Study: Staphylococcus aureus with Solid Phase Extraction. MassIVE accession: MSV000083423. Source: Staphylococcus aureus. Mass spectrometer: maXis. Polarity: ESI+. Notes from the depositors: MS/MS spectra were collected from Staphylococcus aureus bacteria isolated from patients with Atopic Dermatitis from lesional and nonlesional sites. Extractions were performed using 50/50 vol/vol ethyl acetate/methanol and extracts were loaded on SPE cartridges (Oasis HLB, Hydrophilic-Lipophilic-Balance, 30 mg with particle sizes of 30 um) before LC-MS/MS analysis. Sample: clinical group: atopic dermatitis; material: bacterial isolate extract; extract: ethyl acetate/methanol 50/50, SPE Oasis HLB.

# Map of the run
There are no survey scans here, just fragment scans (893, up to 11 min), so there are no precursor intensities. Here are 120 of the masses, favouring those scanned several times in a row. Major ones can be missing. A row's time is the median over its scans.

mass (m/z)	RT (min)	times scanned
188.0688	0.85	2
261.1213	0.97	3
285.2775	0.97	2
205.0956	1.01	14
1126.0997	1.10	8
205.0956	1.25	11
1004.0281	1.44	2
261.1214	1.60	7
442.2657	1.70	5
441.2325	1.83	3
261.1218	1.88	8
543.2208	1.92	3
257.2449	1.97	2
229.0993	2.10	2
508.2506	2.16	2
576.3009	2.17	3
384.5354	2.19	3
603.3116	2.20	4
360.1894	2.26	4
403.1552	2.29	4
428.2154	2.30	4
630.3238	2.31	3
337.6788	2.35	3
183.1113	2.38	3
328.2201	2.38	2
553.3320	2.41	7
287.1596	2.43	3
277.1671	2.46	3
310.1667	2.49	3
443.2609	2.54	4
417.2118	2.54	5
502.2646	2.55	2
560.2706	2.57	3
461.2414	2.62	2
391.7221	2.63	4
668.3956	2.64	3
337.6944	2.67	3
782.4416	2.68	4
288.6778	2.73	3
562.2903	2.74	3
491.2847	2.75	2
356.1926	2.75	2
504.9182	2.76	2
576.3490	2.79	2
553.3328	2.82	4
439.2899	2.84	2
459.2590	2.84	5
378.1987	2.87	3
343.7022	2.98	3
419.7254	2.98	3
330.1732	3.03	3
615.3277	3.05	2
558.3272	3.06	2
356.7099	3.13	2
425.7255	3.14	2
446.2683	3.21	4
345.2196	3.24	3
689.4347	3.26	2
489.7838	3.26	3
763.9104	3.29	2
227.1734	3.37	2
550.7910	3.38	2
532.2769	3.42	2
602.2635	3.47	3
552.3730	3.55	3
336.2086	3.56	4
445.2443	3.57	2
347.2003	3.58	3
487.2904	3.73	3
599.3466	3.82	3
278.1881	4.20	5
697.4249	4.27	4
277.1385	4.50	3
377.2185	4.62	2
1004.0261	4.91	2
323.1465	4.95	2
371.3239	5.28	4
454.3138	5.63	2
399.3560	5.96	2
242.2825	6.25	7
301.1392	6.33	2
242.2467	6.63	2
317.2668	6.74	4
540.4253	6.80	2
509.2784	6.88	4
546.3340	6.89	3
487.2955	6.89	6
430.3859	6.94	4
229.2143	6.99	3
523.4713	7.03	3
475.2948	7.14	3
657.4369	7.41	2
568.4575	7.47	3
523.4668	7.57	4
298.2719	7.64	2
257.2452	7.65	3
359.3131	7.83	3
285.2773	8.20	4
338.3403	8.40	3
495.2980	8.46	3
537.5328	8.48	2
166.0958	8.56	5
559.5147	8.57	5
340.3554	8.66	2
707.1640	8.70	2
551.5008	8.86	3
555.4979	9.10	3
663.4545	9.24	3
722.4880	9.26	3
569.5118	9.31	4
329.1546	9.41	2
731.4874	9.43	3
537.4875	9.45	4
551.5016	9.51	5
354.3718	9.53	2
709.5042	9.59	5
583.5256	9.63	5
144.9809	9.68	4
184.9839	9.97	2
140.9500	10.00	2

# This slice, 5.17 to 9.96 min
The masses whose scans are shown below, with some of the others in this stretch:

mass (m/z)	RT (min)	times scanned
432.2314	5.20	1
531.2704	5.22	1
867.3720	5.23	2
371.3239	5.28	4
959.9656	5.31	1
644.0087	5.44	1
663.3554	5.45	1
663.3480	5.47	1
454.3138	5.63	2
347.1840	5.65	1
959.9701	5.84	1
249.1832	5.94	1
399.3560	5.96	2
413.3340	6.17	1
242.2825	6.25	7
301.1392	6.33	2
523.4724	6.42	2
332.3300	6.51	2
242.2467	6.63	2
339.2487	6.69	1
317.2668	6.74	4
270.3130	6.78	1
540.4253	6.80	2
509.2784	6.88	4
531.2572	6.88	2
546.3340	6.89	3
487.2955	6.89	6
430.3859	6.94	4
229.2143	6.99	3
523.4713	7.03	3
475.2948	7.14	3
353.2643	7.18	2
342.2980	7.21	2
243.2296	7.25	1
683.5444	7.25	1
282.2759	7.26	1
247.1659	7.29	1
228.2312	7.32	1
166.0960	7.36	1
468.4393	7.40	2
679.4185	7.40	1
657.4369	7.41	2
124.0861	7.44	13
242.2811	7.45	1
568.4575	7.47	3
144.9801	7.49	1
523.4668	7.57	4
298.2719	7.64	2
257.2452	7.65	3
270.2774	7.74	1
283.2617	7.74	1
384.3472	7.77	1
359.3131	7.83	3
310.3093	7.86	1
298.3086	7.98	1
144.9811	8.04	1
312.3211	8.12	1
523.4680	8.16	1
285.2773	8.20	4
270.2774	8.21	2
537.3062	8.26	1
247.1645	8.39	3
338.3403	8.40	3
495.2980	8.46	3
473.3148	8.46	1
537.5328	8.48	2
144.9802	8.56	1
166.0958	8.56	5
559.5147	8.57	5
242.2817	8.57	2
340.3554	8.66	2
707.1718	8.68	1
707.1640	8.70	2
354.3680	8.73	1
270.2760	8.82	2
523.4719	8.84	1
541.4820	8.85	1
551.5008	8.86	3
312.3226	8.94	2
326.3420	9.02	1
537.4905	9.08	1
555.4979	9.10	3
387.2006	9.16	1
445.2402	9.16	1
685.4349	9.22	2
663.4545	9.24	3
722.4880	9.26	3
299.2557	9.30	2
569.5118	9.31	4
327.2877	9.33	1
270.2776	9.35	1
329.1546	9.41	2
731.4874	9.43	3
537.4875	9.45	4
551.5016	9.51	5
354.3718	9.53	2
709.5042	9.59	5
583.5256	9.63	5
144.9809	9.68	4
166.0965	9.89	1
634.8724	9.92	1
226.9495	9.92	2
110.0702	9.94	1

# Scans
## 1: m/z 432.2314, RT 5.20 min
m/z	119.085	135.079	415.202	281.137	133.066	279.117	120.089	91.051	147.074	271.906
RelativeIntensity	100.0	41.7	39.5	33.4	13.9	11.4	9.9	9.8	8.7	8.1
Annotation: Losses from the precursor: NH3 to 415.202. Tentative composition C22H35NNaO6+. Another ion of the same compound would help confirm this. (p = 0.55)

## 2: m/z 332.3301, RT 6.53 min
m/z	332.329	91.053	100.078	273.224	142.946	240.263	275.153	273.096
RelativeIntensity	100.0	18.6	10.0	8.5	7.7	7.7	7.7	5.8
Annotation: Tentatively Benzyl-dimethyl-tetradecylammonium, CCCCCCCCCCCCCC[N+](C)(C)Cc1ccccc1 or a related isomer (C23H42N, [M]+).

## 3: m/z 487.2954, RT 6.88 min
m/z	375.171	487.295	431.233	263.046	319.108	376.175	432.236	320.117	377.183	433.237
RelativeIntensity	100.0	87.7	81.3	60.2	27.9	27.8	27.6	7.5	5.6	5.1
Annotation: Losses from the precursor: C4H8 to 431.233. Tentatively CC(C)(C)c1cc2c(c(C(C)(C)C)c1)OP(=O)(O)Oc1c(cc(C(C)(C)C)cc1C(C)(C)C)C2 (C29H43O4P, [M+H]+). (p = 0.56).
Chance of each structure for C29H43O4P [M+H]+: CC(C)(C)c1cc2c(c(C(C)(C)C)c1)OP(=O)(O)Oc1c(cc(C(C)(C)C)cc1C(C)(C)C)C2, p=56% | COP1(=O)Oc2c(cc(C(C)(C)C)cc2C(C)(C)C)-c2cc(C(C)(C)C)cc(C(C)(C)C)c2O1, p=3% | CC(C)(C)c1cc(C(C)(C)C)c2cc1Cc1cc(c(C(C)(C)C)cc1C(C)(C)C)OP(=O)(O)O2, p=3% | other, p=38%

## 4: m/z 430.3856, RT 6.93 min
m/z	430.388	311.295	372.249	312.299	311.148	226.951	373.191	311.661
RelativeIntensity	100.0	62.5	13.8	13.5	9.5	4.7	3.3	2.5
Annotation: Tentatively bis(2-hydroxyethyl)-methyl-(2-octadecanoyloxyethyl)azanium, CCCCCCCCCCCCCCCCCC(=O)OCC[N+](C)(CCO)CCO or a related isomer (C25H52NO4, [M]+). (p = 0.59)

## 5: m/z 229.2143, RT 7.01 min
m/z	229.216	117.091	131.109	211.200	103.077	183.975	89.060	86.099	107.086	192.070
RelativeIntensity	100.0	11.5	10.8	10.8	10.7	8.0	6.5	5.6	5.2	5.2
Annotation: C14H29O2+; most likely C14H28O2 as [M+H]+. No structure assigned.

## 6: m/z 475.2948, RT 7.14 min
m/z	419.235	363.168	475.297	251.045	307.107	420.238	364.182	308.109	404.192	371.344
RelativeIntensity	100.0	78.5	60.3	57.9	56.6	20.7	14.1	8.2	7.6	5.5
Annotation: Losses from the precursor: C4H8 to 419.235. Tentatively bis(2,4-ditert-butylphenyl) hydrogen phosphate, CC(C)(C)c1ccc(OP(=O)(O)Oc2ccc(C(C)(C)C)cc2C(C)(C)C)c(C(C)(C)C)c1 (C28H43O4P, [M+H]+). (p = 0.56).
Chance of each structure for C28H43O4P [M+H]+: bis(2,4-ditert-butylphenyl) hydrogen phosphate, CC(C)(C)c1ccc(OP(=O)(O)Oc2ccc(C(C)(C)C)cc2C(C)(C)C)c(C(C)(C)C)c1, p=56% | other, p=44%

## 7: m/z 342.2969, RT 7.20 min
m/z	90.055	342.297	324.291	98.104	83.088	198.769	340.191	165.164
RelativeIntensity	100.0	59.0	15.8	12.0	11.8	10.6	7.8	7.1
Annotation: A weak lead: FA 17:0 amide of alanine, C20H39NO3, [M+H]+. A better scan would help confirm this. (p = 0.66)

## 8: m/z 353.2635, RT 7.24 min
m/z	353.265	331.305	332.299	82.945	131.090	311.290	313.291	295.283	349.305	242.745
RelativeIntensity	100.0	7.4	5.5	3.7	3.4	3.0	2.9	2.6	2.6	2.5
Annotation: The ion is C19H38NaO4+. Another ion of the same compound would help confirm this.

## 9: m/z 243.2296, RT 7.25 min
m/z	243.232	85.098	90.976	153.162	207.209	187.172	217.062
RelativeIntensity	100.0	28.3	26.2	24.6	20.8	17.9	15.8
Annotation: Losses from the precursor: 2 H2O to 207.209. Tentative composition C15H31O2+. A better scan would help confirm this.

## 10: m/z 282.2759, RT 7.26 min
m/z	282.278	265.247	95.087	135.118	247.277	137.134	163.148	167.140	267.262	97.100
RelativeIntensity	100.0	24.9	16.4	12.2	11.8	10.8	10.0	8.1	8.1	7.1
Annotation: Losses from the precursor: NH3 to 265.247. The ion is C18H36NO+. A better scan would help confirm this.

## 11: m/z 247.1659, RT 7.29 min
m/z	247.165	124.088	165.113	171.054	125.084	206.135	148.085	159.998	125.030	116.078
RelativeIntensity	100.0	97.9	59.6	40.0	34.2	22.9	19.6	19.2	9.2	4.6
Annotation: The ion is C12H19N6+. A better scan would help confirm this. (p = 0.97)

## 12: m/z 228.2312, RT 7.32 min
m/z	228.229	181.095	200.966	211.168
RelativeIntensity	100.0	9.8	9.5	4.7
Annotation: Tentative composition C14H30NO+. A better scan would help confirm this.

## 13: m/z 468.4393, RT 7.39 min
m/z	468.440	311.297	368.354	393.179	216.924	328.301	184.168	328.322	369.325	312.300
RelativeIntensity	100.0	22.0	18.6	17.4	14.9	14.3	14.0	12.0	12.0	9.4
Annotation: The ion is C29H58NO3+. A better scan would help confirm this.

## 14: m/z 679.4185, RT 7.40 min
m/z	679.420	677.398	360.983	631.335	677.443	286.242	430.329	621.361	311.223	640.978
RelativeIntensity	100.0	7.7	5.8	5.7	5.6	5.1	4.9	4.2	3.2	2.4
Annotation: Tentative composition C39H60NaO8+. Another ion of the same compound would help confirm this.

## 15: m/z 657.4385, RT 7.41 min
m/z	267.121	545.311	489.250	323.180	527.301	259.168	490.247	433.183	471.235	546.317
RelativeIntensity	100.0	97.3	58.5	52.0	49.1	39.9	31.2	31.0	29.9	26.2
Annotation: Tentatively CC(C)(C)c1cc(CCC(=O)OCC(CO)(CO)COC(=O)CCc2cc(C(C)(C)C)c(O)c(C(C)(C)C)c2)cc(C(C)(C)C)c1O (C39H60O8, [M+H]+). (p = 0.57).
Chance of each structure for C39H60O8 [M+H]+: CC(C)(C)c1cc(CCC(=O)OCC(CO)(CO)COC(=O)CCc2cc(C(C)(C)C)c(O)c(C(C)(C)C)c2)cc(C(C)(C)C)c1O, p=57% | CC(C)(C)c1cc(CCC(=O)OCC(C)(COC(=O)CCc2cc(C(C)(C)C)c(O)c(C(C)(C)C)c2)C(O)O)cc(C(C)(C)C)c1O, p=4% | other, p=39%

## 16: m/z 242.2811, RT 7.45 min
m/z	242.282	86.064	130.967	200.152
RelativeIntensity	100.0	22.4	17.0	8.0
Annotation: Tentative composition C16H36N+. A better scan would help confirm this.

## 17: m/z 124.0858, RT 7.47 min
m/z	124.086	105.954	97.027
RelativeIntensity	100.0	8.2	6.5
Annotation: Tentative composition C6H10N3+. A better scan would help confirm this.

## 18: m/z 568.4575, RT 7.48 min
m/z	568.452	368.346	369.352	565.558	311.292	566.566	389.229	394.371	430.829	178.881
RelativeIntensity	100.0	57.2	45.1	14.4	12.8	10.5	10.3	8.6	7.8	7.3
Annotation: Tentative composition C33H62NO6+. A better scan would help confirm this.

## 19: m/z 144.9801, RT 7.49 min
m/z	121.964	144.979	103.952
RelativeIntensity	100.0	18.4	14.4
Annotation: Tentative composition C2H7ClO3P+. A better scan would help confirm this. Some main peaks are unassigned, so the spectrum may be mixed.

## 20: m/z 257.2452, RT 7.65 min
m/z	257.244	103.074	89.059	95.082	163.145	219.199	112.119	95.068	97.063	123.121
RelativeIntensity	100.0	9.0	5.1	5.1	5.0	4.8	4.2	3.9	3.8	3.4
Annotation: C16H33O2+; most likely C16H32O2 as [M+H]+. No structure assigned.

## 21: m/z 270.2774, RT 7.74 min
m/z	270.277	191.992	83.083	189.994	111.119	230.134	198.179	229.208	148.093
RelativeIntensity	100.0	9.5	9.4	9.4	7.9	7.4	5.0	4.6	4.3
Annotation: Tentative composition C17H36NO+. A better scan would help confirm this.

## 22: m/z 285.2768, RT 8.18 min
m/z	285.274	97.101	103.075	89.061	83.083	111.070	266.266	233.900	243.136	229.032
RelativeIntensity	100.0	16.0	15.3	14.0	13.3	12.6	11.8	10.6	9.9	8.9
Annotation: By mass alone: 97.101 C7H13+.

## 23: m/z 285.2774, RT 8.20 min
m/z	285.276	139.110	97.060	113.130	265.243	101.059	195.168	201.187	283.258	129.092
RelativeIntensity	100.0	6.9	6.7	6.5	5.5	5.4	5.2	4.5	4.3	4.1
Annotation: Tentative composition C18H37O2+. A better scan would help confirm this.

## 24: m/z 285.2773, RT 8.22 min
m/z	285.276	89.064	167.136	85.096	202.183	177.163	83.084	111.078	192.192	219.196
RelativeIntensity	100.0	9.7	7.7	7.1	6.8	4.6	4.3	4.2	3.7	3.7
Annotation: The ion is C18H37O2+. A better scan would help confirm this.

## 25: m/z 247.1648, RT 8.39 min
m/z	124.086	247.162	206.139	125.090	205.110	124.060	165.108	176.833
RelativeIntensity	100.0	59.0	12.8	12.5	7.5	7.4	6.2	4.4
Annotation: Possibly a dimer of the ion at 124.086. Ranked ion formulas (unconfirmed): C11H23N2O4+, score 0.14.

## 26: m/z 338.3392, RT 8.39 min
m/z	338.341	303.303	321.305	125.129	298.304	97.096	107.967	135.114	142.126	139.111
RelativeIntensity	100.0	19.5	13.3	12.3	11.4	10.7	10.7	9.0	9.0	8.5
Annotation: Losses from the precursor: H2O + NH3 to 303.303. The ion is C22H44NO+. A better scan would help confirm this.

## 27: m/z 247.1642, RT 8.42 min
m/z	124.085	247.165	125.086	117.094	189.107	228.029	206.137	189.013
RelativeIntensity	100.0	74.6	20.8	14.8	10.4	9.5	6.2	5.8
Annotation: The ion is C12H19N6+. A better scan would help confirm this. (p = 0.96)

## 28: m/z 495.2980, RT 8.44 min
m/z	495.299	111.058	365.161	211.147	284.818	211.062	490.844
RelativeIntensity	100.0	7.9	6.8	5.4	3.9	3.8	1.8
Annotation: C29H45NaO3P+; most likely C29H45O3P as [M+Na]+. No structure assigned. Another ion of the same compound would help confirm this. (p = 0.88)

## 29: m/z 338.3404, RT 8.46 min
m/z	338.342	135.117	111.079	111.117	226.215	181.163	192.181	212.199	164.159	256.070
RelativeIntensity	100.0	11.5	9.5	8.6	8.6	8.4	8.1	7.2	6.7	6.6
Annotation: Tentative composition C22H44NO+.

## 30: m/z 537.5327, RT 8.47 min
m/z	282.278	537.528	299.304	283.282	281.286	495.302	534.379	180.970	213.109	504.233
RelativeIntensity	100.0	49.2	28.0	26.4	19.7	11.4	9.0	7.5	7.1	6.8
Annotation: Tentatively N-[2-(hexadecanoylamino)ethyl]hexadecanamide, CCCCCCCCCCCCCCCC(=O)NCCNC(=O)CCCCCCCCCCCCCCC or a related isomer (C34H68N2O2, [M+H]+). A better scan would help confirm this. (p = 0.63)

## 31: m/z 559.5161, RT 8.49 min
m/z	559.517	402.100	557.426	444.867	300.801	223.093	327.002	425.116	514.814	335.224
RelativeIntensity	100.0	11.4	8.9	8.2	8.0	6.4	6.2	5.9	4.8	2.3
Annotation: The ion is C34H68N2NaO2+. Another ion of the same compound would help confirm this.

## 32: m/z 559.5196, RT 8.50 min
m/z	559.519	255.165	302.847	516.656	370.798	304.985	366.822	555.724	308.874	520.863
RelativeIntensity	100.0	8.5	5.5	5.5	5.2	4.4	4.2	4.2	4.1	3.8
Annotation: Tentative composition C34H68N2NaO2+. Another ion of the same compound would help confirm this.

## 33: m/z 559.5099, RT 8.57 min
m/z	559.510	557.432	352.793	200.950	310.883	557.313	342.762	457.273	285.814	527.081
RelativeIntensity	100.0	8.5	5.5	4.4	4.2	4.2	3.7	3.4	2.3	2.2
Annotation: Tentative composition C34H68N2NaO2+. Another ion of the same compound would help confirm this.

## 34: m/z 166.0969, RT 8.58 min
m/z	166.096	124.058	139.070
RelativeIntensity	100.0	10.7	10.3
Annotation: Tentative composition C8H12N3O+. A better scan would help confirm this.

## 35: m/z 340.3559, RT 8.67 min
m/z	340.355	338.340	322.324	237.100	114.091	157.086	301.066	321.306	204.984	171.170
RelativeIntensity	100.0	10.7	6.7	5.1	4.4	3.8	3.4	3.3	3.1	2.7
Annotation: The ion is C22H46NO+. A better scan would help confirm this.

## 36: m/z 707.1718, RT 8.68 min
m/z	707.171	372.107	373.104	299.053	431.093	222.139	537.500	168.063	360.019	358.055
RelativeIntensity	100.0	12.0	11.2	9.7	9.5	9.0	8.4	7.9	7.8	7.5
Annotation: Ranked ion formulas (unconfirmed): C32H35O18+, score 0.13.

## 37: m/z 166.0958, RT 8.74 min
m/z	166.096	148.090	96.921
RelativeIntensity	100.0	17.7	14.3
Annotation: Tentative composition C8H12N3O+. A better scan would help confirm this.

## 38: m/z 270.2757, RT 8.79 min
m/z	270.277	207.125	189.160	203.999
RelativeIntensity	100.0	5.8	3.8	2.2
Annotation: Tentative composition C17H36NO+. Possibly formed in the source.

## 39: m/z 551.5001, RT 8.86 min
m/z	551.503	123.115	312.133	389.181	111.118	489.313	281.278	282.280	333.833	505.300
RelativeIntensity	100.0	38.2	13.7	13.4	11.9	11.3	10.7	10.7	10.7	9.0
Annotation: Tentative composition C35H67O4+. A better scan would help confirm this.

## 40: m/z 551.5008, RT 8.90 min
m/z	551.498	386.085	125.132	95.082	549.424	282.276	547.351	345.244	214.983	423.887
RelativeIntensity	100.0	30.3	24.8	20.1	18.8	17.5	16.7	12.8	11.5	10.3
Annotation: Tentative composition C35H67O4+. A better scan would help confirm this. Some main peaks are unassigned, so the spectrum may be mixed.

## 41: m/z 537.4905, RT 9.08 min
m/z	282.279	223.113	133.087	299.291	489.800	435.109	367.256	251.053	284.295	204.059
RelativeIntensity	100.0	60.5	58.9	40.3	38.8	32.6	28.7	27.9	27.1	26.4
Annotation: Tentative composition C34H65O4+. Another ion of the same compound would help confirm this.

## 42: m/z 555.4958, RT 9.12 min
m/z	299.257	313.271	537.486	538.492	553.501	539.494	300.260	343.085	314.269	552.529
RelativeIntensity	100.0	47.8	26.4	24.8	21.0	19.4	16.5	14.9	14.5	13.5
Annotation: Losses from the precursor: H2O to 537.486. C34H67O5+; most likely C34H66O5 as [M+H]+. No structure assigned. (p = 0.86)

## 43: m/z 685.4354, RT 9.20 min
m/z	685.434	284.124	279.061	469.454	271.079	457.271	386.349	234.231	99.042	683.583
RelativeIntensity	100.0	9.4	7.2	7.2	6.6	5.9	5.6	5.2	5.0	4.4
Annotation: The ion is C42H63NaO4P+. Another ion of the same compound would help confirm this.

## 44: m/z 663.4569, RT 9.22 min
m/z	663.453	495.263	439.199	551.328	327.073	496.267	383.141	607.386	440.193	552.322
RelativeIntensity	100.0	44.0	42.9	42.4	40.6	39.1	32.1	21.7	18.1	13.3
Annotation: C42H64O4P+; most likely C42H63O4P as [M+H]+. No structure assigned. (p = 0.82). Likely class: Organic phosphoric acids and derivatives.
Chance of each structure for C42H63O4P [M+H]+: Tris(2,4-di-tert-butylphenyl)phosphate, CC(C)(C)c1ccc(OP(=O)(Oc2ccc(C(C)(C)C)cc2C(C)(C)C)Oc2ccc(C(C)(C)C)cc2C(C)(C)C)c(C(C)(C)C)c1, p=43% | other, p=57%

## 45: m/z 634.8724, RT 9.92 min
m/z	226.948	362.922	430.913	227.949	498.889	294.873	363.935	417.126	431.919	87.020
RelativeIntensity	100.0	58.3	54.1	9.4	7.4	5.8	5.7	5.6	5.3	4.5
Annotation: Likely salt cluster ion. (p = 0.80)

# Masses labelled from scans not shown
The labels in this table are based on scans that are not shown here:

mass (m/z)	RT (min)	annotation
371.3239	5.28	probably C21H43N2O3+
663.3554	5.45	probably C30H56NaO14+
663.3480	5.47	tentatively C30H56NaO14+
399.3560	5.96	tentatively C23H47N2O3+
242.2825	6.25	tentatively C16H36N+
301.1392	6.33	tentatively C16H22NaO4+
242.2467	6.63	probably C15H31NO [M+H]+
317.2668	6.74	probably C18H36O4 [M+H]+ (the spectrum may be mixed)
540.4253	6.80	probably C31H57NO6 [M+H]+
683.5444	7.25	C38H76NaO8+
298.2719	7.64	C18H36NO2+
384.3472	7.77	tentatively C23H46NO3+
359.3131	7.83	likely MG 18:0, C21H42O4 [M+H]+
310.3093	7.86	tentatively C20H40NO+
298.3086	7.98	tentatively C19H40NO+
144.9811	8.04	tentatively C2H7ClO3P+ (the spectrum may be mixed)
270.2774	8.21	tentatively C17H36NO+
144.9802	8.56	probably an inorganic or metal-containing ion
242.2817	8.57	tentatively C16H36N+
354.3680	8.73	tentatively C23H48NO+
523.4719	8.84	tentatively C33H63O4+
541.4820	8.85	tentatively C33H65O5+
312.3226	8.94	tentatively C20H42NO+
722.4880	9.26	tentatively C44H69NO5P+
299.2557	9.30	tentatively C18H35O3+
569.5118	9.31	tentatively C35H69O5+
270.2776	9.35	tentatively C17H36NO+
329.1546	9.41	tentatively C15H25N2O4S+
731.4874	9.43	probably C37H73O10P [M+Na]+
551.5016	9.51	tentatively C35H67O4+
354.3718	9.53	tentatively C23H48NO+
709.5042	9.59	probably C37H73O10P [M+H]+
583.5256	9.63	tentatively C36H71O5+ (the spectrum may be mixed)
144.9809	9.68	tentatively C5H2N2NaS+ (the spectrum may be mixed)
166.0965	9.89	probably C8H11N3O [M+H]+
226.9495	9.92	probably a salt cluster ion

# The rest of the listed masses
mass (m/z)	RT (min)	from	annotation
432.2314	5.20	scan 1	tentatively C22H35NNaO6+
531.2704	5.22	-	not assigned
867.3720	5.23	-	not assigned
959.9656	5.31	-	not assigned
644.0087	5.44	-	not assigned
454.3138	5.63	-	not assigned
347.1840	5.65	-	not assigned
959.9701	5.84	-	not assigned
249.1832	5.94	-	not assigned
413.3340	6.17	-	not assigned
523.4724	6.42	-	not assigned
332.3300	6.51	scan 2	tentatively Benzyl-dimethyl-tetradecylammonium or an isomer, C23H42N [M]+, usually a lab contaminant
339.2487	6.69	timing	probably [M+Na]+ of the molecule that gives 317.2668 (C18H36O4)
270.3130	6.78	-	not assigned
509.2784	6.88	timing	probably [M+Na]+ of the molecule that gives 487.2955 (C29H43O4P), usually a lab contaminant
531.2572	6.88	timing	probably [M+2Na-H]+ of the molecule that gives 487.2955 (C29H43O4P), usually a lab contaminant
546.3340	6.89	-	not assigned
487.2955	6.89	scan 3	tentatively CC(C)(C)c1cc2c(c(C(C)(C)C)c1)OP(=O)(O)Oc1c(cc(C(C)(C)C)cc1C(C)(C)C)C2, C29H43O4P [M+H]+, usually a lab contaminant
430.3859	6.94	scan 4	tentatively bis(2-hydroxyethyl)-methyl-(2-octadecanoyloxyethyl)azanium or an isomer, C25H52NO4 [M]+, usually a lab contaminant
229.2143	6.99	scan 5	probably C14H28O2 [M+H]+
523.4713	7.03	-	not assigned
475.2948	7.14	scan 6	tentatively bis(2,4-ditert-butylphenyl) hydrogen phosphate, C28H43O4P [M+H]+, usually a lab contaminant
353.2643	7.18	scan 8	probably C19H38NaO4+
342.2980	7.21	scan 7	tentatively FA 17:0 amide of alanine, C20H39NO3 [M+H]+
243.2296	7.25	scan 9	tentatively C15H31O2+
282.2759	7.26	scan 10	probably C18H36NO+
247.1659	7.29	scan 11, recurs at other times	probably C12H19N6+ (perhaps background, or a peak's tail)
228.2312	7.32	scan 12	tentatively C14H30NO+
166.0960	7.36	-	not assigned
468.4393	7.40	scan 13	probably C29H58NO3+
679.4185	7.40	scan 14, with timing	probably [M+Na]+ of the molecule that gives 657.4369 (C39H60O8), usually a lab contaminant
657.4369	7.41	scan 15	tentatively CC(C)(C)c1cc(CCC(=O)OCC(CO)(CO)COC(=O)CCc2cc(C(C)(C)C)c(O)c(C(C)(C)C)c2)cc(C(C)(C)C)c1O, C39H60O8 [M+H]+, usually a lab contaminant
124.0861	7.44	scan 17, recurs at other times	tentatively C6H10N3+ (perhaps background, or a peak's tail)
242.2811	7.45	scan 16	tentatively C16H36N+
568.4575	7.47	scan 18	tentatively C33H62NO6+
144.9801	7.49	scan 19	tentatively C2H7ClO3P+ (the spectrum may be mixed)
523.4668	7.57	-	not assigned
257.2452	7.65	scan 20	probably C16H32O2 [M+H]+
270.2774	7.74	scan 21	tentatively C17H36NO+
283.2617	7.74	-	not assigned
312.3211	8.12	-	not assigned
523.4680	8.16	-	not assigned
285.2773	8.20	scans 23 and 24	tentatively C18H37O2+
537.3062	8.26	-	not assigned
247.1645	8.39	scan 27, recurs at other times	probably C12H19N6+ (perhaps background, or a peak's tail)
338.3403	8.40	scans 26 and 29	probably C22H44NO+
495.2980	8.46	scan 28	probably C29H45O3P [M+Na]+
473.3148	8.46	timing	probably [M+H]+ of the molecule that gives 495.2980 (C29H45O3P)
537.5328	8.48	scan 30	tentatively N-[2-(hexadecanoylamino)ethyl]hexadecanamide or an isomer, C34H68N2O2 [M+H]+, usually a lab contaminant
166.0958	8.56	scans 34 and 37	tentatively C8H12N3O+
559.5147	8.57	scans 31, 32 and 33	probably C34H68N2NaO2+
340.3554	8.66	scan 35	probably C22H46NO+
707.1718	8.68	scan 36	not assigned
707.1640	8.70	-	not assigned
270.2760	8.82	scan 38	tentatively C17H36NO+
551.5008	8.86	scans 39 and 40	tentatively C35H67O4+
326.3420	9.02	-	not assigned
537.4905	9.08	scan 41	tentatively C34H65O4+
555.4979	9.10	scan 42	probably C34H66O5 [M+H]+
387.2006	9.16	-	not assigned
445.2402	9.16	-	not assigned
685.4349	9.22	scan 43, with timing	probably [M+Na]+ of the molecule that gives 663.4545 (C42H63O4P)
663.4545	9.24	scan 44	probably C42H63O4P [M+H]+
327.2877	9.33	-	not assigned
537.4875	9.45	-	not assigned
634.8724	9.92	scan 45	probably a salt cluster ion
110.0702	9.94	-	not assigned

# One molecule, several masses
- At 6.74 min, 2 masses probably come from one molecule, C18H36O4: 317.2668 [M+H]+ and 339.2487 [M+Na]+.
- At 6.89 min, 3 masses probably come from one molecule, tentatively CC(C)(C)c1cc2c(c(C(C)(C)C)c1)OP(=O)(O)Oc1c(cc(C(C)(C)C)cc1C(C)(C)C)C2 (C29H43O4P), usually a lab contaminant: 487.2955 [M+H]+, 509.2784 [M+Na]+ and 531.2572 [M+2Na-H]+.
- At 7.41 min, 2 masses probably come from one molecule, tentatively CC(C)(C)c1cc(CCC(=O)OCC(CO)(CO)COC(=O)CCc2cc(C(C)(C)C)c(O)c(C(C)(C)C)c2)cc(C(C)(C)C)c1O (C39H60O8), usually a lab contaminant: 657.4369 [M+H]+ and 679.4185 [M+Na]+.
- At 8.46 min, 2 masses probably come from one molecule, C29H45O3P: 495.2980 [M+Na]+ and 473.3148 [M+H]+.
- At 9.24 min, 2 masses probably come from one molecule, C42H63O4P: 663.4545 [M+H]+ and 685.4349 [M+Na]+.